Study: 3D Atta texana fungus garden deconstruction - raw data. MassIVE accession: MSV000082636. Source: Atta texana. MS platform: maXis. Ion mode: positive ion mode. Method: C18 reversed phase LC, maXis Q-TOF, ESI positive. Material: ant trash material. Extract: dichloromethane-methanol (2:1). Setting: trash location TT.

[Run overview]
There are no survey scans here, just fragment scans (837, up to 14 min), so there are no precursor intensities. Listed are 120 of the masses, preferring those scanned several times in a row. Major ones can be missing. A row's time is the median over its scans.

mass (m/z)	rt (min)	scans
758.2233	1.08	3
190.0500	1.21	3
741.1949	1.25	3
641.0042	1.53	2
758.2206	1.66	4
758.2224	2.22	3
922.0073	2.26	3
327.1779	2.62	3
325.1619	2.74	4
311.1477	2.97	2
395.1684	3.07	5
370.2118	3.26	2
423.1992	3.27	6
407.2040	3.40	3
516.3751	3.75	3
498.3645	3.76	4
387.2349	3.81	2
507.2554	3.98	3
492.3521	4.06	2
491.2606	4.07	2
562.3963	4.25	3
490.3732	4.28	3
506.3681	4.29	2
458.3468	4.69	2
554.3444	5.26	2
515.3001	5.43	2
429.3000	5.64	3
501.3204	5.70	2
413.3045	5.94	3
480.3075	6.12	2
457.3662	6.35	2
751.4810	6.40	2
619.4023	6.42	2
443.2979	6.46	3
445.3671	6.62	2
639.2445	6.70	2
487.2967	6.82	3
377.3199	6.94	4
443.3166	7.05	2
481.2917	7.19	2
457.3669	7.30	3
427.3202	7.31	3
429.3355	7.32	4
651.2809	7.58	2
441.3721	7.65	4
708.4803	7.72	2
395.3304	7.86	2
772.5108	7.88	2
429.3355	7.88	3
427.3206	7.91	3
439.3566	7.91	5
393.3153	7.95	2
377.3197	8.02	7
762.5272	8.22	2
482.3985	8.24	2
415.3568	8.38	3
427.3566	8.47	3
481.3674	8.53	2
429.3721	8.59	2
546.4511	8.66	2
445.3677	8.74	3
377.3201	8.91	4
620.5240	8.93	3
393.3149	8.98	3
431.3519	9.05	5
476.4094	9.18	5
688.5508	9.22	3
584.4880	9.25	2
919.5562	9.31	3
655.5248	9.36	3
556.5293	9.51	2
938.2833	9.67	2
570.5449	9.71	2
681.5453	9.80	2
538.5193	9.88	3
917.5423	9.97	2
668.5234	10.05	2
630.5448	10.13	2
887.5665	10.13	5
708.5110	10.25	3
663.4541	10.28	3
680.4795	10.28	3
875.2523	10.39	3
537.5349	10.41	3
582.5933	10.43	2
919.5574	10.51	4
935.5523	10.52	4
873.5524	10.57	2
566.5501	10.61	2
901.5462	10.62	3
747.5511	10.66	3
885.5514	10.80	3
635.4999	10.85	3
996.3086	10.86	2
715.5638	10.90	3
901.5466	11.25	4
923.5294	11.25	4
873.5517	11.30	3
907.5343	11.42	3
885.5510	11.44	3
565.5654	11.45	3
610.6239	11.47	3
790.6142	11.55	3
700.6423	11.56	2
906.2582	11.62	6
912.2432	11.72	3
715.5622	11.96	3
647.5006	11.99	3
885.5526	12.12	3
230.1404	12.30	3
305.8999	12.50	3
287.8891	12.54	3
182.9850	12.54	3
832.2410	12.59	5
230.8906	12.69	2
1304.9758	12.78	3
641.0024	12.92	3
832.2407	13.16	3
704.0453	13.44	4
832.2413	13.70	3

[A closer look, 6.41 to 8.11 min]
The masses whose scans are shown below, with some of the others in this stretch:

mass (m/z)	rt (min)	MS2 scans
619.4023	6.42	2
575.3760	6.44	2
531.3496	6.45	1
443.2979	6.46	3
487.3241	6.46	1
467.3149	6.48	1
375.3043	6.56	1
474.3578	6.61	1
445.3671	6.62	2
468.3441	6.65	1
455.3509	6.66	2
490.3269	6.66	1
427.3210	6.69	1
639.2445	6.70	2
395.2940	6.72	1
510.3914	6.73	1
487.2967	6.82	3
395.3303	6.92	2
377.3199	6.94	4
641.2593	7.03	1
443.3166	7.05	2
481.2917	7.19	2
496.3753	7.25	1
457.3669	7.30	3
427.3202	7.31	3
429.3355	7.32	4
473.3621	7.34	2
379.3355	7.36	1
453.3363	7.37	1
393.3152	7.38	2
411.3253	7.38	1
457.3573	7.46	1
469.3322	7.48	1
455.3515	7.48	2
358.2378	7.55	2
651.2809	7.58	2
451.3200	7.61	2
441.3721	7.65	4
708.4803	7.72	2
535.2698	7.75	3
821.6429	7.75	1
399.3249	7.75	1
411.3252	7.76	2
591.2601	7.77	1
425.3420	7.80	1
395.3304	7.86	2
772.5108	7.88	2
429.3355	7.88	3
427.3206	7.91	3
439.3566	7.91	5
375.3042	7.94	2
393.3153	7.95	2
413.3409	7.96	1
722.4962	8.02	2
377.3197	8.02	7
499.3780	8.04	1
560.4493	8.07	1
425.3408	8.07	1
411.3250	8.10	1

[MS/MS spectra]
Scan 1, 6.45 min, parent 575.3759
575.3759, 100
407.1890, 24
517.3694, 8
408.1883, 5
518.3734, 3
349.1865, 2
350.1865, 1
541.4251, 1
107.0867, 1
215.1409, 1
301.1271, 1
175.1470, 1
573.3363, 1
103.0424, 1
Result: C28H56NaO10+; most likely C28H56O10 as [M+Na]+. No structure assigned. Confidence 0.98. Likely class: Carboxylic acids and derivatives.
Peak formulas, by exact mass:
m/z 349.1865 C16H29O8+
m/z 407.1890 C16H32NaO10+
m/z 517.3694 C26H54NaO8+
m/z 575.3759 precursor
Ranked candidates for C28H56O10 [M+Na]+:
CCCCCCCCCCCCOCCOCCOCCOCCOCCOCCOCCOCC(=O)O: 45%
CCCCCCCCCCCCOC(=O)COCCOCCOCCOCCOCCOCCOCCO (in silico): 5%
not listed: 50%

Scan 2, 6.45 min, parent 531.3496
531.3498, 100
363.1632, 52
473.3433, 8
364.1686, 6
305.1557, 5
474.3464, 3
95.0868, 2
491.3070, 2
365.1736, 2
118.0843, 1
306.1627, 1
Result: C26H52NaO9+; most likely C26H52O9 as [M+Na]+. No structure assigned. Confidence 0.97.
Peak formulas, by exact mass:
m/z 305.1557 C12H26NaO7+
m/z 363.1632 C14H28NaO9+
m/z 473.3433 C24H50NaO7+
m/z 531.3498 precursor

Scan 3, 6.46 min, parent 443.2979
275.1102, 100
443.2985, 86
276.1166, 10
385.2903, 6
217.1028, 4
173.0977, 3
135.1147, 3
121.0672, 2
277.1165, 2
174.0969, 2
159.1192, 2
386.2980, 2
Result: C22H44NaO7+; most likely C22H44O7 as [M+Na]+. No structure assigned. Confidence 0.95.
Peak formulas, by exact mass:
m/z 275.1102 C10H20NaO7+
m/z 385.2903 C20H42NaO5+
m/z 443.2985 precursor

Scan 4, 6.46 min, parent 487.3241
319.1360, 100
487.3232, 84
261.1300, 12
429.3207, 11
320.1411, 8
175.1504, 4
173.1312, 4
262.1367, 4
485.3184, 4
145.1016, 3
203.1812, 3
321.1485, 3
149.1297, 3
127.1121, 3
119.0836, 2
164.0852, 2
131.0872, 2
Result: C24H48NaO8+; most likely C24H48O8 as [M+Na]+. No structure assigned. Confidence 0.94.
Peak formulas, by exact mass:
m/z 261.1300 C10H22NaO6+
m/z 319.1360 C12H24NaO8+
m/z 429.3207 C24H45O6+
Ranked candidates for C24H48O8 [M+Na]+:
3,6,9,12,15,18-Hexaoxatriacontanoic acid, CCCCCCCCCCCCOCCOCCOCCOCCOCCOCC(=O)O: 12%
CCCCCCCCCCCCOC(=O)COCCOCCOCCOCCOCCO (in silico): 5%
not listed: 83%

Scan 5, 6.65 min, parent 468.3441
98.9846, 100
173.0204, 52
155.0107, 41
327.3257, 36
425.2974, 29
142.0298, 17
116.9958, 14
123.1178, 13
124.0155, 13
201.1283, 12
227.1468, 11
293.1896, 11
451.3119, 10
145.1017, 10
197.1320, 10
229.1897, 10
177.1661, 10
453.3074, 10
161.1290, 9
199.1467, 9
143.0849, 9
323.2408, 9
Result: Tentatively the lipid LPE O-18:0 (C23H50NO6P, [M+H]+). Confidence 0.58.
Peak formulas, by exact mass:
m/z 98.9846 H4O4P+
m/z 124.0155 C2H7NO3P+
m/z 143.0849 C11H11+
m/z 145.1017 C11H13+
m/z 155.0107 C3H8O5P+
m/z 173.0204 C3H10O6P+
m/z 197.1320 C15H17+
m/z 327.3257 C21H43O2+

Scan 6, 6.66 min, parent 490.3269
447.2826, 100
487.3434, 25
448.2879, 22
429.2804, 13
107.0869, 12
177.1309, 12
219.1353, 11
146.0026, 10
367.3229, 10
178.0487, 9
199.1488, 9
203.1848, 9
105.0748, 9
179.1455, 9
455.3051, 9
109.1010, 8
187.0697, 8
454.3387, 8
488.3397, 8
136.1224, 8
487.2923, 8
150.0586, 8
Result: Comes out with scan 5, and the two masses fit one molecule, C23H50NO6P, as [M+H]+ there and [M+Na]+ here. Tentatively the lipid LPE O-18:0 (C23H50NO6P, [M+Na]+). This ion alone may not settle the call. Confidence 0.54.
Peak formulas, by exact mass:
m/z 109.1010 C8H13+
m/z 199.1488 C15H19+
m/z 447.2826 C21H45NaO6P+

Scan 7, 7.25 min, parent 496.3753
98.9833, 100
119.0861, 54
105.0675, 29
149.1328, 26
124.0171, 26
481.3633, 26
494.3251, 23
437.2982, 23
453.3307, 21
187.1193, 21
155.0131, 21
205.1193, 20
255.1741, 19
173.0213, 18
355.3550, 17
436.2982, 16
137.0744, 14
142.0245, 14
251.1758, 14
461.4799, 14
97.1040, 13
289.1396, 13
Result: Best ion formula, uncertain: C25H55NO6P+.

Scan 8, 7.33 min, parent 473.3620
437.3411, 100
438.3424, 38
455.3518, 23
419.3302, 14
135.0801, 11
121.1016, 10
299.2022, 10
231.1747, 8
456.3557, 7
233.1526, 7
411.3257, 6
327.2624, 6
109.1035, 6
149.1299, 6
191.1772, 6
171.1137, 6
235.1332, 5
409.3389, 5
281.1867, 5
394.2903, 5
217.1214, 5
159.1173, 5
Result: C30H49O4+; most likely C30H48O4 as [M+H]+. No structure assigned. Confidence 0.96.
Peak formulas, by exact mass:
m/z 121.1016 C9H13+
m/z 135.0801 C9H11O+
m/z 159.1173 C12H15+
m/z 217.1214 C14H17O2+
m/z 231.1747 C16H23O+
m/z 233.1526 C15H21O2+
m/z 235.1332 C14H19O3+
m/z 411.3257 C28H43O2+
m/z 419.3302 C30H43O+
m/z 437.3411 C30H45O2+
m/z 455.3518 C30H47O3+

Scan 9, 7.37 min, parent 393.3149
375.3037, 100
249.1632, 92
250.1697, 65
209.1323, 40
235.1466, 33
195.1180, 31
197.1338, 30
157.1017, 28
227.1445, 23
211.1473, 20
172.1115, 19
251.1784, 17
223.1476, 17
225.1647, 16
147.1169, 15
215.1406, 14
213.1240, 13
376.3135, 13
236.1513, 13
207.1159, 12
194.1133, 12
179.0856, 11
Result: Best ion formula, uncertain: C28H41O+. Confidence 0.86.
Peak formulas, by exact mass:
m/z 147.1169 C11H15+
m/z 157.1017 C12H13+
m/z 179.0856 C14H11+
m/z 207.1159 C16H15+
m/z 209.1323 C16H17+
m/z 211.1473 C16H19+
m/z 223.1476 C17H19+
m/z 225.1647 C17H21+
m/z 249.1632 C19H21+
m/z 251.1784 C19H23+
m/z 375.3037 C28H39+
m/z 376.3135 C28H40+•

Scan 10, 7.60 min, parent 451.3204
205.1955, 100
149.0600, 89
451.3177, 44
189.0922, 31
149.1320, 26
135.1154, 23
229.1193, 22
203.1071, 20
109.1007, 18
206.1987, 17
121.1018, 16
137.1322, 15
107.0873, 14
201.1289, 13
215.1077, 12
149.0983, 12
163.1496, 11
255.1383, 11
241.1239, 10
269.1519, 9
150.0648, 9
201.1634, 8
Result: Best ion formula, uncertain: C30H43O3+. This scan alone may not settle the call. Confidence 0.69.
Peak formulas, by exact mass:
m/z 109.1007 C8H13+
m/z 121.1018 C9H13+
m/z 137.1322 C10H17+
m/z 149.0600 C9H9O2+
m/z 149.1320 C11H17+
m/z 201.1634 C15H21+
m/z 203.1071 C13H15O2+
m/z 205.1955 C15H25+
m/z 255.1383 C17H19O2+
m/z 451.3177 precursor

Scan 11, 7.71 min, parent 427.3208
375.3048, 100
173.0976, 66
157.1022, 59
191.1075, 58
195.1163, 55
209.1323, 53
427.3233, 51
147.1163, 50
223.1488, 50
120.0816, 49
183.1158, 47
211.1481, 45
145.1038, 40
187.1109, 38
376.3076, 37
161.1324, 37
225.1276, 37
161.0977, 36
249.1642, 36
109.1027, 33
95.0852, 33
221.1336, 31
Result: Small ions: 161.1324 C12H17+, 147.1163 C11H15+, 95.0852 C7H11+. No confident formula. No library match.

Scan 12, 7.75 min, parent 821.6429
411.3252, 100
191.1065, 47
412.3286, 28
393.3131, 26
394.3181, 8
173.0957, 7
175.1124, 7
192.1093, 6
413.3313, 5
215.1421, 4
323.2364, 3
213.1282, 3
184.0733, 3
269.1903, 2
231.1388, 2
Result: The ion is C56H85O4+. Confidence 0.98. Likely class: Steroids and steroid derivatives.
Peak formulas, by exact mass:
m/z 173.0957 C12H13O+
m/z 175.1124 C12H15O+
m/z 191.1065 C12H15O2+
m/z 215.1421 C15H19O+
m/z 393.3131 C28H41O+
m/z 411.3252 C28H43O2+

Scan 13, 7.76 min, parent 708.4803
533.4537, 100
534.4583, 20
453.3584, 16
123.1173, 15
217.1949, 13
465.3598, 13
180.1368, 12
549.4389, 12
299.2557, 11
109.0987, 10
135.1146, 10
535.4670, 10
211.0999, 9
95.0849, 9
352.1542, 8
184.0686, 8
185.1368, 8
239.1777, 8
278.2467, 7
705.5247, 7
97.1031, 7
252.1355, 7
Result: Best ion formula, uncertain: C36H71NO10P+.
Peak formulas, by exact mass:
m/z 95.0849 C7H11+
m/z 123.1173 C9H15+
m/z 217.1949 C16H25+
m/z 239.1777 C11H28O3P+
m/z 252.1355 C10H23NO4P+
m/z 278.2467 C18H32NO+
m/z 453.3584 C27H49O5+
m/z 533.4537 C34H61O4+
m/z 549.4389 C33H59NO5+•

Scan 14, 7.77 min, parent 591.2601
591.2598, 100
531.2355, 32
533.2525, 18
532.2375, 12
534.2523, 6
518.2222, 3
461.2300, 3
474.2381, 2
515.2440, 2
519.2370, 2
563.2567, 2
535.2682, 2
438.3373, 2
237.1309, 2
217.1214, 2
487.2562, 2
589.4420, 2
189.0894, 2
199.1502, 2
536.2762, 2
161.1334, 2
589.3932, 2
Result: Best ion formula, uncertain: C35H35N4O5+. This scan alone may not settle the call. Confidence 0.72.
Peak formulas, by exact mass:
m/z 217.1214 C14H17O2+
m/z 515.2440 C33H31N4O2+
m/z 519.2370 C32H31N4O3+
m/z 533.2525 C33H33N4O3+
m/z 534.2523 C34H34N2O4+•
m/z 535.2682 C33H35N4O3+
m/z 591.2598 precursor

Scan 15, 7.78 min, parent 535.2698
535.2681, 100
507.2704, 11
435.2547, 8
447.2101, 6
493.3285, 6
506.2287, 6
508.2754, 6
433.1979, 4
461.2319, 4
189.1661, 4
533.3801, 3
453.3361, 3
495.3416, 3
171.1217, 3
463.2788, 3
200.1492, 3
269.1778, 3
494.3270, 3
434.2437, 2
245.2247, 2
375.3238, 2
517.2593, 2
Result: Precursor loses H2O to 517.2593. No confident formula. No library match.

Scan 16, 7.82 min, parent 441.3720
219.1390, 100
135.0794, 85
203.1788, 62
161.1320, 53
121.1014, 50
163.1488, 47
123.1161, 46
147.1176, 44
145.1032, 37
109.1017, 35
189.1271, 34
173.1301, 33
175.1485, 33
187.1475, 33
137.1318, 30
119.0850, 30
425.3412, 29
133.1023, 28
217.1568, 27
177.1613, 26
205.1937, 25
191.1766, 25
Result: The ion is C30H49O2+. Confidence 1.00.
Peak formulas, by exact mass:
m/z 109.1017 C8H13+
m/z 119.0850 C9H11+
m/z 121.1014 C9H13+
m/z 123.1161 C9H15+
m/z 135.0794 C9H11O+
m/z 137.1318 C10H17+
m/z 147.1176 C11H15+
m/z 161.1320 C12H17+
m/z 163.1488 C12H19+
m/z 175.1485 C13H19+
m/z 187.1475 C14H19+
m/z 189.1271 C13H17O+
m/z 203.1788 C15H23+
m/z 425.3412 C29H45O2+

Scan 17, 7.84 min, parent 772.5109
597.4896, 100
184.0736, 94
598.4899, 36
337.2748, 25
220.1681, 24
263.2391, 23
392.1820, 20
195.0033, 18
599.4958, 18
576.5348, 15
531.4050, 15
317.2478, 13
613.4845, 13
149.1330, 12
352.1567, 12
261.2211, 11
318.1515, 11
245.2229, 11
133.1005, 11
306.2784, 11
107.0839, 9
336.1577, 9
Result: Tentatively the lipid PS 35:3 (C41H74NO10P, [M+H]+). Confidence 0.57.
Peak formulas, by exact mass:
m/z 133.1005 C10H13+
m/z 149.1330 C11H17+
m/z 184.0736 C5H15NO4P+
m/z 261.2211 C18H29O+
m/z 306.2784 C20H36NO+
m/z 317.2478 C21H33O2+
m/z 337.2748 C21H37O3+
m/z 392.1820 C17H31NO7P+
m/z 531.4050 C33H55O5+
m/z 576.5348 C37H70NO3+
m/z 597.4896 C39H65O4+
m/z 613.4845 C39H65O5+

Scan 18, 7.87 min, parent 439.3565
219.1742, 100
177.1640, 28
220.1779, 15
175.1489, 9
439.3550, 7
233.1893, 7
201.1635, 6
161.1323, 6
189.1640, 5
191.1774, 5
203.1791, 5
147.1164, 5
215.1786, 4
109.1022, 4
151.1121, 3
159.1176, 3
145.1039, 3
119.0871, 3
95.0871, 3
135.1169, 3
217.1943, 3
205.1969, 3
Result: C30H47O2+; most likely C30H46O2 as [M+H]+. No structure assigned. Confidence 0.75. Likely class: Prenol lipids.
Peak formulas, by exact mass:
m/z 147.1164 C11H15+
m/z 161.1323 C12H17+
m/z 175.1489 C13H19+
m/z 177.1640 C13H21+
m/z 189.1640 C14H21+
m/z 201.1635 C15H21+
m/z 203.1791 C15H23+
m/z 215.1786 C16H23+
m/z 219.1742 C15H23O+
m/z 233.1893 C16H25O+
m/z 439.3550 precursor

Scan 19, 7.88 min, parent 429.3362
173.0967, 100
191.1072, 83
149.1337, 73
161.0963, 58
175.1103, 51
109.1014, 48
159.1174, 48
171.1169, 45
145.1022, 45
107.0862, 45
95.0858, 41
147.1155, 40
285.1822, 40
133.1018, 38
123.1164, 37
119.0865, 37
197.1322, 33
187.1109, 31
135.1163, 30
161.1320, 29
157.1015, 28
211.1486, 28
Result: C28H45O3+; most likely C28H44O3 as [M+H]+. No structure assigned. Confidence 0.75. Likely class: Steroids and steroid derivatives.
Peak formulas, by exact mass:
m/z 95.0858 C7H11+
m/z 107.0862 C8H11+
m/z 109.1014 C8H13+
m/z 123.1164 C9H15+
m/z 133.1018 C10H13+
m/z 135.1163 C10H15+
m/z 157.1015 C12H13+
m/z 159.1174 C12H15+
m/z 161.0963 C11H13O+
m/z 161.1320 C12H17+
m/z 171.1169 C13H15+
m/z 173.0967 C12H13O+
m/z 187.1109 C13H15O+
m/z 191.1072 C12H15O2+
m/z 197.1322 C15H17+
m/z 211.1486 C16H19+
Ranked candidates for C28H44O3 [M+H]+:
Ergosterol peroxide, CC(C)C(C)C=CC(C)C1CCC2C1(C)CCC1C23C=CC2(CC(O)CCC12C)OO3: 30%
CC(C)CC=CC(C)C1CCC2C1(C)CCC1C23C=CC2(CC(C)(O)CCC12C)OO3: 9%
CC(C)C(C)C=CC(C)C1CCC2(C)C1CCC1C3(C)CCC(O)CC34C=CC12OO4: 4%
not listed: 57%

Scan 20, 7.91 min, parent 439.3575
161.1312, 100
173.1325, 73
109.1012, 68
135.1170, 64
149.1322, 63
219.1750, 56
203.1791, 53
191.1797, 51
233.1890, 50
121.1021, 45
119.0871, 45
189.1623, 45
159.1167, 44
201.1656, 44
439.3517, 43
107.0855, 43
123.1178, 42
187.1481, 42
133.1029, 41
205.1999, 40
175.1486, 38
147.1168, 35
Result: The ion is C30H47O2+. Confidence 1.00. Likely class: Prenol lipids.
Peak formulas, by exact mass:
m/z 107.0855 C8H11+
m/z 109.1012 C8H13+
m/z 135.1170 C10H15+
m/z 147.1168 C11H15+
m/z 149.1322 C11H17+
m/z 159.1167 C12H15+
m/z 173.1325 C13H17+
m/z 175.1486 C13H19+
m/z 187.1481 C14H19+
m/z 191.1797 C14H23+
m/z 203.1791 C15H23+
m/z 219.1750 C15H23O+
m/z 233.1890 C16H25O+
m/z 439.3517 precursor

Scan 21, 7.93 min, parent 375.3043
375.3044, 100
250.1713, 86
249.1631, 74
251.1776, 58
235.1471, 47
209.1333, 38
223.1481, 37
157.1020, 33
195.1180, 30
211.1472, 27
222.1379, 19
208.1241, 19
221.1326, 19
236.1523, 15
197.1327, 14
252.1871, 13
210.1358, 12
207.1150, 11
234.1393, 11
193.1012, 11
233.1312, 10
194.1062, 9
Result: Best ion formula, uncertain: C28H39+. This ion alone may not settle the call. Confidence 0.64.
Peak formulas, by exact mass:
m/z 157.1020 C12H13+
m/z 193.1012 C15H13+
m/z 197.1327 C15H17+
m/z 208.1241 C16H16+•
m/z 209.1333 C16H17+
m/z 211.1472 C16H19+
m/z 221.1326 C17H17+
m/z 223.1481 C17H19+
m/z 233.1312 C18H17+
m/z 234.1393 C18H18+•
m/z 235.1471 C18H19+
m/z 249.1631 C19H21+
m/z 250.1713 C19H22+•
m/z 252.1871 C19H24+•
m/z 375.3044 precursor

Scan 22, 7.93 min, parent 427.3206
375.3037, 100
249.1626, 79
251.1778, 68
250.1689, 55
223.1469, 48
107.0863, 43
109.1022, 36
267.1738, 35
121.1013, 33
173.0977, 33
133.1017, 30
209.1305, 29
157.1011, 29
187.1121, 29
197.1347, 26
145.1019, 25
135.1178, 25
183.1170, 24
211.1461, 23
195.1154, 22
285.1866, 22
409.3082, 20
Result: Best ion formula, uncertain: C28H43O3+. This scan alone may not settle the call.

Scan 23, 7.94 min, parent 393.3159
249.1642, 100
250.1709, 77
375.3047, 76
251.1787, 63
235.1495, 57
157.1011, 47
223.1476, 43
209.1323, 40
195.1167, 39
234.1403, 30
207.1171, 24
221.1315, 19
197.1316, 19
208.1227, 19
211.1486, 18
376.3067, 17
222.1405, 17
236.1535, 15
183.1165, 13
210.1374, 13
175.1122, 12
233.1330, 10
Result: Best ion formula, uncertain: C28H41O+. Confidence 0.86.
Peak formulas, by exact mass:
m/z 157.1011 C12H13+
m/z 175.1122 C12H15O+
m/z 183.1165 C14H15+
m/z 195.1167 C15H15+
m/z 197.1316 C15H17+
m/z 207.1171 C16H15+
m/z 209.1323 C16H17+
m/z 211.1486 C16H19+
m/z 221.1315 C17H17+
m/z 222.1405 C17H18+•
m/z 223.1476 C17H19+
m/z 234.1403 C18H18+•
m/z 249.1642 C19H21+
m/z 250.1709 C19H22+•
m/z 251.1787 C19H23+
m/z 375.3047 C28H39+

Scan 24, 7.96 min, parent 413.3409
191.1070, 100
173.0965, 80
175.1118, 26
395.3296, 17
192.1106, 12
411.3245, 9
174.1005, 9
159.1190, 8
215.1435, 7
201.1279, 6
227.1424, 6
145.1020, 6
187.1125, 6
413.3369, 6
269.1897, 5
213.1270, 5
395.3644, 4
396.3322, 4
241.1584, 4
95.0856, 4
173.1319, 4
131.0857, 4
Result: C28H45O2+; most likely C28H44O2 as [M+H]+. No structure assigned. Confidence 0.96. Likely class: Steroids and steroid derivatives.
Peak formulas, by exact mass:
m/z 95.0856 C7H11+
m/z 145.1020 C11H13+
m/z 173.0965 C12H13O+
m/z 175.1118 C12H15O+
m/z 187.1125 C13H15O+
m/z 191.1070 C12H15O2+
m/z 201.1279 C14H17O+
m/z 213.1270 C15H17O+
m/z 215.1435 C15H19O+
m/z 227.1424 C16H19O+
m/z 241.1584 C17H21O+
m/z 269.1897 C19H25O+
m/z 395.3296 C28H43O+
m/z 413.3369 precursor
Ranked candidates for C28H44O2 [M+H]+:
CC(C)C(C)CCC(C)C1CCC2C3=C(CCC21C)C1(C)CCC(O)CC1=CC3=O (in silico): 20%
not listed: 80%

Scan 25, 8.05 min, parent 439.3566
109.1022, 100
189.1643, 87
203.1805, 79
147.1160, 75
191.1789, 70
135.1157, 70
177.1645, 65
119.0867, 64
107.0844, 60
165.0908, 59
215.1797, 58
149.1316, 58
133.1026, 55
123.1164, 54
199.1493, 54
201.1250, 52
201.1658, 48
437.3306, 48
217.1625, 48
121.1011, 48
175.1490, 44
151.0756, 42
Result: The ion is C30H47O2+.

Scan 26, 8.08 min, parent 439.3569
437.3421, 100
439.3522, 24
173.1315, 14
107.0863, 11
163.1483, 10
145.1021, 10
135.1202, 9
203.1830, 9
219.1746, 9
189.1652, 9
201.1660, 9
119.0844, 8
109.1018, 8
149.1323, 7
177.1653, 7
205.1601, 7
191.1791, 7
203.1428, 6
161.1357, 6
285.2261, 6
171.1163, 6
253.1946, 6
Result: The ion is C30H47O2+.

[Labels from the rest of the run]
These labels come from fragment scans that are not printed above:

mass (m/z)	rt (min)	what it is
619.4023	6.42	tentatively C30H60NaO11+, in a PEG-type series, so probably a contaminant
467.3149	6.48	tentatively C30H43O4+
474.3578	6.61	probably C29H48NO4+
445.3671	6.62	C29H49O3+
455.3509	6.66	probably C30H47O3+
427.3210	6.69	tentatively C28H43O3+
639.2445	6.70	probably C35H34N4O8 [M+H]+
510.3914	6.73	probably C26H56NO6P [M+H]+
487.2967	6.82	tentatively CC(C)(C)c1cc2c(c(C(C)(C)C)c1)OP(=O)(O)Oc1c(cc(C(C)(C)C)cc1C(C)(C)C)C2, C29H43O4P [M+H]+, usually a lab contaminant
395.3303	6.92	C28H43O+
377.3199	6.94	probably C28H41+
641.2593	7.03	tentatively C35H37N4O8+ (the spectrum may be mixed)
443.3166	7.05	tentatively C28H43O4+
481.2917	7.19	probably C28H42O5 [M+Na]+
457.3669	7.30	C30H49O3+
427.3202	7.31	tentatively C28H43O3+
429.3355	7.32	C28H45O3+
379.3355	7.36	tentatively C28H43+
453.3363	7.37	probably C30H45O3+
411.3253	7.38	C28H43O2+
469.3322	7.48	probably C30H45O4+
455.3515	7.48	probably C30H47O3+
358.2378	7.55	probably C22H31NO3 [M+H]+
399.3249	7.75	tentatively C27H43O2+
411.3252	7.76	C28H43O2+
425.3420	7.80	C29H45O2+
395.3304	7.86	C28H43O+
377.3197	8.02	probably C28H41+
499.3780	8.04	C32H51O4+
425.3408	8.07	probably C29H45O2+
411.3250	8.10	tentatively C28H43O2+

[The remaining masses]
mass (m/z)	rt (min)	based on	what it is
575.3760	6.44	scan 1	probably C28H56O10 [M+Na]+, in a PEG-type series, so probably a contaminant
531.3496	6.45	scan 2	probably C26H52O9 [M+Na]+, in a PEG-type series, so probably a contaminant
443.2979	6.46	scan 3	probably C22H44O7 [M+Na]+, in a PEG-type series, so probably a contaminant
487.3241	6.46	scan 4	probably C24H48O8 [M+Na]+, in a PEG-type series, so probably a contaminant
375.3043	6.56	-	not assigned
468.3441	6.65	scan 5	tentatively LPE O-18:0, C23H50NO6P [M+H]+
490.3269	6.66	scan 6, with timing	probably [M+Na]+ of the molecule that gives 468.3441 (tentatively LPE O-18:0)
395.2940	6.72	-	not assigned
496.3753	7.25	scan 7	tentatively C25H55NO6P+
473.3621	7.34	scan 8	probably C30H48O4 [M+H]+
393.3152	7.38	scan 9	tentatively C28H41O+
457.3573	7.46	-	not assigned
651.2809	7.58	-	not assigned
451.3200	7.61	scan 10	tentatively C30H43O3+
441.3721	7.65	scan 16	C30H49O2+
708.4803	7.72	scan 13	tentatively C36H71NO10P+
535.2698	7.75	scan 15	not assigned
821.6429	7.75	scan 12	C56H85O4+
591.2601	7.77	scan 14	tentatively C35H35N4O5+
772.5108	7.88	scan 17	tentatively PS 35:3, C41H74NO10P [M+H]+
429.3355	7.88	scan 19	probably C28H44O3 [M+H]+
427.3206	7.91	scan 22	tentatively C28H43O3+
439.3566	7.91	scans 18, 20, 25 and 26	probably C30H46O2 [M+H]+
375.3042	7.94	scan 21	tentatively C28H39+
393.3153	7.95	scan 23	tentatively C28H41O+
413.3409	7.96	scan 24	probably C28H44O2 [M+H]+
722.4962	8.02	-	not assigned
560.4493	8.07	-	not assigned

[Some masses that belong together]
- At 6.65 min, 2 masses probably come from one molecule, tentatively LPE O-18:0 (C23H50NO6P): 468.3441 [M+H]+ and 490.3269 [M+Na]+.